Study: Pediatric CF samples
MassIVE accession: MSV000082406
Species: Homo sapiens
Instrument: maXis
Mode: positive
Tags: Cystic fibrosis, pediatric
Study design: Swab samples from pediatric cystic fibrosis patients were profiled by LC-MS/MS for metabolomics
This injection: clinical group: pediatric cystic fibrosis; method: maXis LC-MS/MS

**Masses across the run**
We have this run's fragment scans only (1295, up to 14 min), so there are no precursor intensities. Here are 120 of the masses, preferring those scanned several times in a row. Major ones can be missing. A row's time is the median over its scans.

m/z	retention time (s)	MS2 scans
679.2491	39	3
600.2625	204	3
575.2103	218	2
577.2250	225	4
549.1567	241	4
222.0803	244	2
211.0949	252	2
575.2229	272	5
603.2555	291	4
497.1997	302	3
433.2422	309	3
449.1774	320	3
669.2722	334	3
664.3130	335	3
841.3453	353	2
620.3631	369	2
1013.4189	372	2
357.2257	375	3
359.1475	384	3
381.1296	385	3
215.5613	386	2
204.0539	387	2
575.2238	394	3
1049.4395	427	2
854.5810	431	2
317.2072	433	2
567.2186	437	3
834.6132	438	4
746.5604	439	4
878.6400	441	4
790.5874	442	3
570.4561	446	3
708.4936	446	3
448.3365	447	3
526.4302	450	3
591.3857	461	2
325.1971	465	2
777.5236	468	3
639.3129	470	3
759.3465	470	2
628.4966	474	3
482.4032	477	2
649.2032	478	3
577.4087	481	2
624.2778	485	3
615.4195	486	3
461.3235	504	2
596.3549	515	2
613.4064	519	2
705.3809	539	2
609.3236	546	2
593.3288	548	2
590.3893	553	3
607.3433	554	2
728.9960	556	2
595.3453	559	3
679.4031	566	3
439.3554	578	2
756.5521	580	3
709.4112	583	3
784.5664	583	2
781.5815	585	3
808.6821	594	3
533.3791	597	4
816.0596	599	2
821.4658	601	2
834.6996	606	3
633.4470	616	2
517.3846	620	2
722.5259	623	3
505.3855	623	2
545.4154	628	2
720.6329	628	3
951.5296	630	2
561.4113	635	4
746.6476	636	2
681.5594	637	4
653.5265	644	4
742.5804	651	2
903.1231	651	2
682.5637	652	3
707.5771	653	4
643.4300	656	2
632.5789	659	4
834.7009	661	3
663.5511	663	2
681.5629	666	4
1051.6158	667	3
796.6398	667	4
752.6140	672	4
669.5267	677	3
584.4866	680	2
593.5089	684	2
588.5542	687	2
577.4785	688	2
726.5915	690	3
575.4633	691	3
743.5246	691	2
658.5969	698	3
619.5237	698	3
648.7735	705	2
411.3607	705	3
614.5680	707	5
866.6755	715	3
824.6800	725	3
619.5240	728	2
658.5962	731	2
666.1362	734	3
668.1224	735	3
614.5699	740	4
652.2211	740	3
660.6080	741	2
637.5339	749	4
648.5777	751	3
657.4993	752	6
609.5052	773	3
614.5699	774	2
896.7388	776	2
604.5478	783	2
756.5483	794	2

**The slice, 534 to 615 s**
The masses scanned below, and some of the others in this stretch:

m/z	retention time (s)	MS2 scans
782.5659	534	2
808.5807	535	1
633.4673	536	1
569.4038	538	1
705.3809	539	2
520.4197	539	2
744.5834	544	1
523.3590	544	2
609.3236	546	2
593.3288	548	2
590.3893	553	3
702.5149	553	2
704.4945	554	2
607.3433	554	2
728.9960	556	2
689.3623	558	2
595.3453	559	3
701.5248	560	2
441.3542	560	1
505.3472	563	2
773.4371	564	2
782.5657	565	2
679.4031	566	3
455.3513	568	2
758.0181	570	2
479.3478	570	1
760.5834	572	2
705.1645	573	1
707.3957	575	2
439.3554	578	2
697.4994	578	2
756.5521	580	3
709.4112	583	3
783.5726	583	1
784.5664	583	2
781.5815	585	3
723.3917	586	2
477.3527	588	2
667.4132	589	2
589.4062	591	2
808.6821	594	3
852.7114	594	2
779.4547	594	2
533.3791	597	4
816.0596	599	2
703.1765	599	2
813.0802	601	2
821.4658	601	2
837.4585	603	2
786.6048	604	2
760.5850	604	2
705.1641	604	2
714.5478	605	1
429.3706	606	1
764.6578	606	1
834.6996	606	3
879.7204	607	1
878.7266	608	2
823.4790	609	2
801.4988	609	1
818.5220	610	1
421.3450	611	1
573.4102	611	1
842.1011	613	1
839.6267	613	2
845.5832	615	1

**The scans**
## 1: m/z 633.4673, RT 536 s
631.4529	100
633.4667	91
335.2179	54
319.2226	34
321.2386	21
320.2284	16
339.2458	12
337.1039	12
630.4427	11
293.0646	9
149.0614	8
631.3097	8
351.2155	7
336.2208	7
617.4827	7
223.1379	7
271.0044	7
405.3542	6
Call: Tentative composition C36H66NaO7+. The call may need more than this one scan.

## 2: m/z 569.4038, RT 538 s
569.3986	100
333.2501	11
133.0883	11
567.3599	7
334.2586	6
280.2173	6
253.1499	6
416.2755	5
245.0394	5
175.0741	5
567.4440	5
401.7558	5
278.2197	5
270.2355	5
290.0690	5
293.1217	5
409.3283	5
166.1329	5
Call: Tentative composition C30H58NaO8+. This ion alone may not settle the call.

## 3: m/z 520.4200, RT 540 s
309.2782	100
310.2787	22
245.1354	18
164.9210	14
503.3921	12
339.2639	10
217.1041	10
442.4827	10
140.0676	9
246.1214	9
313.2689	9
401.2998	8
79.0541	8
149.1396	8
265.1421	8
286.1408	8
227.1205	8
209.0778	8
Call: The ion is C28H58NO7+. This scan alone may not settle the call. Some main peaks are unassigned, so the spectrum may be mixed.

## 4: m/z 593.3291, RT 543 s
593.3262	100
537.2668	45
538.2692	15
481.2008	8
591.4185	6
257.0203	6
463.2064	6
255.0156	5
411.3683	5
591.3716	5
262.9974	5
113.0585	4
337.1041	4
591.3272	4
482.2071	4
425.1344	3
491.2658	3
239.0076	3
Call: Precursor loses C4H8 to 537.2668. No confident formula. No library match.

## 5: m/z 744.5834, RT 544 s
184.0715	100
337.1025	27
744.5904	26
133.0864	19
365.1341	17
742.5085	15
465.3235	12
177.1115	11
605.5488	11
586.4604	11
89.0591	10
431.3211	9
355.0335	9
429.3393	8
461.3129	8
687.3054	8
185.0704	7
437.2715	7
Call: Lipid: PC O-34:2 (C42H82NO7P, [M+H]+). Sum composition; the individual chains are not resolved.
Fragment ions:
  586.4604 C33H65NO5P+
  605.5488 C39H73O4+
  744.5904 C42H83NO7P+ precursor

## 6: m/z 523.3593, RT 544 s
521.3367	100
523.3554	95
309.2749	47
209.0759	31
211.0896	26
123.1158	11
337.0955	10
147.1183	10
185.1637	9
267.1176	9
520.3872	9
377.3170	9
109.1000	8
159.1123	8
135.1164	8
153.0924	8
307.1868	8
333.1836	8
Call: Small ions: 159.1123 C7H15N2O2+, 135.1164 C10H15+, 123.1158 C9H15+. No confident formula. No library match.

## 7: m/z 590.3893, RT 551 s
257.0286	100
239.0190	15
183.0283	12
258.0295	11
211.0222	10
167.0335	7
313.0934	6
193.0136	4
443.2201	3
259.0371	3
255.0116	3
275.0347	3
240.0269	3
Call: Tentative composition C30H56NO10+. (p = 0.69).
Fragment ions:
  167.0335 C8H7O4+
  183.0283 C8H7O5+
  211.0222 C9H7O6+
  239.0190 C10H7O7+
  257.0286 C10H9O8+

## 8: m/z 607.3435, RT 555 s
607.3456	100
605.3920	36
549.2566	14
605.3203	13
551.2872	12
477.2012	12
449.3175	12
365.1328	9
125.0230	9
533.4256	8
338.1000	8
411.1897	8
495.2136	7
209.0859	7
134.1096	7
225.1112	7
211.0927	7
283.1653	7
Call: Small ions: 125.0230 C6H5O3+. No confident formula. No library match.

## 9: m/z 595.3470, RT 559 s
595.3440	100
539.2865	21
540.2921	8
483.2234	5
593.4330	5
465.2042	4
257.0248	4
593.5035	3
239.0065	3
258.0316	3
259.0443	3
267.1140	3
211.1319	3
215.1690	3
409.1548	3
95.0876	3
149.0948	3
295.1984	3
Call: Precursor loses C4H8 to 539.2865. No confident formula. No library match.

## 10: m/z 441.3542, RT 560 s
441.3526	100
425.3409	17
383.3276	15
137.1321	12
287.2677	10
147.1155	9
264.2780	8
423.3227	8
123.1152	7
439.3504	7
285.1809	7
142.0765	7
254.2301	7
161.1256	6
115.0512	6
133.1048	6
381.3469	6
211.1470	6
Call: Small ions: 137.1321 C10H17+. No confident formula. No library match.

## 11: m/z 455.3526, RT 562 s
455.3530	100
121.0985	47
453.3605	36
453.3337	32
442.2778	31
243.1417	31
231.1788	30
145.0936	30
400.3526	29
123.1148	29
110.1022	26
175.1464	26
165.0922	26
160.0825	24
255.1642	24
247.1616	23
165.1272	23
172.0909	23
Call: Tentative composition C30H47O3+. This scan alone may not settle the call. Some main peaks are unassigned, so the spectrum may be mixed.

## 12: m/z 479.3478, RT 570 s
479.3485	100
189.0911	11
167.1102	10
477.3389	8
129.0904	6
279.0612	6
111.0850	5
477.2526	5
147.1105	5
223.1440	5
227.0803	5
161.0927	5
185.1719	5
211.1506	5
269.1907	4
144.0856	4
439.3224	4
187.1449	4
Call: Tentative composition C30H48NaO3+. This scan alone may not settle the call.

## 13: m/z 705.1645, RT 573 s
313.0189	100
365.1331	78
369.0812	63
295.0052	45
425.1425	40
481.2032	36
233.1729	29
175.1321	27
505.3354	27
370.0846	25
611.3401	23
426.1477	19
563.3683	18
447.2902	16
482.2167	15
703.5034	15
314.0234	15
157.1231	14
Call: Formula only (level 4): ion C29H33F3N2O13P+; adduct uncertain.
Fragment ions:
  175.1321 C9H19O3+
  233.1729 C12H25O4+

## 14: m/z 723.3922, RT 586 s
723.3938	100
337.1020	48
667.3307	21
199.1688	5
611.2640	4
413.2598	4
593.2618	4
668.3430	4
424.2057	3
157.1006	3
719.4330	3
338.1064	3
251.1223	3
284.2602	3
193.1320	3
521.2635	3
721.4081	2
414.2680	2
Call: Precursor loses C4H8 to 667.3307. Small ions: 157.1006 C12H13+. No confident formula. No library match.

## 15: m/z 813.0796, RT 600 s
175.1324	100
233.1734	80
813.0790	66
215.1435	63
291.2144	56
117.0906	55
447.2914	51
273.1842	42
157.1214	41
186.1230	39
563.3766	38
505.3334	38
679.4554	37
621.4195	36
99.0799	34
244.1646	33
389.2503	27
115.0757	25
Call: Small ions: 115.0757 C6H11O2+. No confident formula. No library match.

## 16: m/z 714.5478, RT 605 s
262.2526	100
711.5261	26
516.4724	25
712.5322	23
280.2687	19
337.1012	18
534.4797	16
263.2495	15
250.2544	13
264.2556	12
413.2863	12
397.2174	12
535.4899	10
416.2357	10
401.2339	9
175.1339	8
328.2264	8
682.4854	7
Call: Probably HexCer 34:2;O3, C40H75NO9, as [M+H]+.

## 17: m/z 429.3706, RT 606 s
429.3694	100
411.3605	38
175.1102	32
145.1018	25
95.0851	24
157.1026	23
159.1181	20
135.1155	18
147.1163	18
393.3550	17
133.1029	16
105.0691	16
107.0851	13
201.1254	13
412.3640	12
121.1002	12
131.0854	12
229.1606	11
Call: The ion is C29H49O2+.

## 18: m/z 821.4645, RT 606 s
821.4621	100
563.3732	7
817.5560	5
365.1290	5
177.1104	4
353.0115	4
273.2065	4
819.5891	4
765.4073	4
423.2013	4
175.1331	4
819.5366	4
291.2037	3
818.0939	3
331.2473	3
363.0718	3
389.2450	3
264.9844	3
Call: Tentative composition C42H70NaO14+. This scan alone may not settle the call.

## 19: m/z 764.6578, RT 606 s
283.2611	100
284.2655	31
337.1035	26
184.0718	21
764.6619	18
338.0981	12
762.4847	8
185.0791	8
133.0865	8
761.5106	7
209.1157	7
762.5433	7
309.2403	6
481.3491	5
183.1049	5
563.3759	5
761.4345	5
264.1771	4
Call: Tentative composition C43H90NO9+. This scan alone may not settle the call. (p = 0.72).
Possible structures for C43H86O9 [M+NH4]+ (probability):
  CCCCCCCCCCCCCCCC(=O)OCCOCCOCCOCCOCCOCCOCCOCCCCCCCCCCCCC, p=0.34
  none of these, p=0.66
Fragment ions:
  209.1157 C12H17O3+
  283.2611 C18H35O2+
  309.2403 C19H33O3+
  764.6619 C43H90NO9+ precursor

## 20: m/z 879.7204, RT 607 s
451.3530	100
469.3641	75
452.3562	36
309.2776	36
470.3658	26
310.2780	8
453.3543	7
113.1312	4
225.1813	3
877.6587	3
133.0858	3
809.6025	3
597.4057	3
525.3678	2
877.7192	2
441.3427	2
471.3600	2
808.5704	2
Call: Tentative composition C58H96NaO4+. (p = 0.88). Likely class: Steroids and steroid derivatives.
Fragment ions:
  309.2776 C20H37O2+
  451.3530 C29H48NaO2+

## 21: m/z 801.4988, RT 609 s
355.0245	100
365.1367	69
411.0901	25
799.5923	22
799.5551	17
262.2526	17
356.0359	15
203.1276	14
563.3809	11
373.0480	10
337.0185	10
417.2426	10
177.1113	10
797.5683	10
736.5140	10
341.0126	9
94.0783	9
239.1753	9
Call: Tentative composition C42H73O14+. This scan alone may not settle the call.

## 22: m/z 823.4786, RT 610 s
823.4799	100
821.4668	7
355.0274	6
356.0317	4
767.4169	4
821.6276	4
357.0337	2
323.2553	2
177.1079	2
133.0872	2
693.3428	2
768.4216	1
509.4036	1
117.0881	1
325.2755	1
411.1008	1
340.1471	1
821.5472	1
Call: Tentative composition C42H72NaO14+.

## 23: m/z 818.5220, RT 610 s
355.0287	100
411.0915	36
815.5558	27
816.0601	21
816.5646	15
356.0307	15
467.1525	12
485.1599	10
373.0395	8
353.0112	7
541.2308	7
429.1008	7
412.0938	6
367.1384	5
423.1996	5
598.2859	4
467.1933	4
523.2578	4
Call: Tentative composition C42H76NO14+. This ion alone may not settle the call. (p = 0.79).
Fragment ions:
  353.0112 C14H9O11+
  355.0287 C14H11O11+
  367.1384 C18H23O8+
  373.0395 C14H13O12+
  411.0915 C18H19O11+
  423.1996 C22H31O8+
  429.1008 C18H21O12+

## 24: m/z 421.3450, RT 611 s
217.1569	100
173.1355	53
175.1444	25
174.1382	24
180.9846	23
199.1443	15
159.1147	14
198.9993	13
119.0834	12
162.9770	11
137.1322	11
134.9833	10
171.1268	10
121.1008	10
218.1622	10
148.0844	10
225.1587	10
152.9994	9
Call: Tentative composition C30H45O+. This scan alone may not settle the call. Some main peaks are unassigned, so the spectrum may be mixed.

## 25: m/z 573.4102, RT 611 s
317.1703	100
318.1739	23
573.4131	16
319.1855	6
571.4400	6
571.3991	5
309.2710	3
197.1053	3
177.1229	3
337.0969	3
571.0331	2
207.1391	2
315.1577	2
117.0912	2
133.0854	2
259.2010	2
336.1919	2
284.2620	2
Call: Likely formula C33H58O6 ([M+Na]+, ion C33H58NaO6+). (p = 0.86).
Fragment ions:
  317.1703 C17H26NaO4+
  319.1855 C17H28NaO4+
  573.4131 C33H58NaO6+ precursor

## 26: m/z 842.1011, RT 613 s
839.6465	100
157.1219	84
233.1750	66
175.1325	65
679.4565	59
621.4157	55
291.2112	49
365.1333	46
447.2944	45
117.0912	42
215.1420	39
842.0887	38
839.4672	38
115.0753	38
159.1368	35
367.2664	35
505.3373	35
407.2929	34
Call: Small ions: 157.1219 C9H17O2+, 117.0912 C6H13O2+, 115.0753 C6H11O2+. No confident formula. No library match.

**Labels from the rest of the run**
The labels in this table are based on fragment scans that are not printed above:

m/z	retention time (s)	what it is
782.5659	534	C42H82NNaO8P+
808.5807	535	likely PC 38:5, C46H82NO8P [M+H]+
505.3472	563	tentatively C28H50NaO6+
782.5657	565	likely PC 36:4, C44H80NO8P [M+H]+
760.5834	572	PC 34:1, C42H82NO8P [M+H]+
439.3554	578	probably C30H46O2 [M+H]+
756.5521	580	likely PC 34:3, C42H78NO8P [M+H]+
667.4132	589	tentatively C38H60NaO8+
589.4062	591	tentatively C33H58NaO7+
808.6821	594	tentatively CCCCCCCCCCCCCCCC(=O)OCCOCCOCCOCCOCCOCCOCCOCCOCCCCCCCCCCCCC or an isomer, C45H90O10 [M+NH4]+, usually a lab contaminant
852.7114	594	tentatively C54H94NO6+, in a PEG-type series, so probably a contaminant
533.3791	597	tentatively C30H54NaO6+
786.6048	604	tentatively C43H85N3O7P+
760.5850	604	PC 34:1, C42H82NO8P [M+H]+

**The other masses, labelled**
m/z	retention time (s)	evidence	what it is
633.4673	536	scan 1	tentatively C36H66NaO7+
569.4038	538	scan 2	tentatively C30H58NaO8+
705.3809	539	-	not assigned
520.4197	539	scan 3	probably C28H58NO7+ (the spectrum may be mixed)
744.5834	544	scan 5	PC O-34:2, C42H82NO7P [M+H]+
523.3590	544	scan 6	not assigned
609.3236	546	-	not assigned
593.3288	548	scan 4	not assigned
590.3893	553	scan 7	tentatively C30H56NO10+
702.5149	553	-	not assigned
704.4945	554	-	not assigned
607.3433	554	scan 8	not assigned
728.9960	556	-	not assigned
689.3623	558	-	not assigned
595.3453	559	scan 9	not assigned
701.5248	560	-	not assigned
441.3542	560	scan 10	not assigned
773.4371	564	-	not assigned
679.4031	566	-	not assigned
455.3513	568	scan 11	tentatively C30H47O3+ (the spectrum may be mixed)
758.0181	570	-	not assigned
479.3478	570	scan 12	tentatively C30H48NaO3+
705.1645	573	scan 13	C29H33F3N2O13P+
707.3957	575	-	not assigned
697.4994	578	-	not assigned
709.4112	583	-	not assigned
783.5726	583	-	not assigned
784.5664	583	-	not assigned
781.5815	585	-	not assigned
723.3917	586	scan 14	not assigned
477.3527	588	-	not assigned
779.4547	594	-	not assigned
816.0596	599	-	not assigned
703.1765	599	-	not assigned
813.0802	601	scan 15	not assigned
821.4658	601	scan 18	tentatively C42H70NaO14+
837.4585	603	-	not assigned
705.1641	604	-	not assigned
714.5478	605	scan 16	likely HexCer 34:2;O3, C40H75NO9 [M+H]+
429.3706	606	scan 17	probably C29H49O2+
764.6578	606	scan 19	tentatively C43H90NO9+, in a PEG-type series, so probably a contaminant
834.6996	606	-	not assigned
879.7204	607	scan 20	tentatively C58H96NaO4+
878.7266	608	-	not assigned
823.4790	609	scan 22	tentatively C42H72NaO14+
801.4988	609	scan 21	tentatively C42H73O14+
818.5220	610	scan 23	tentatively C42H76NO14+
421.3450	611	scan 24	tentatively C30H45O+ (the spectrum may be mixed)
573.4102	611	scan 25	probably C33H58O6 [M+Na]+
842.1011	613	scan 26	not assigned
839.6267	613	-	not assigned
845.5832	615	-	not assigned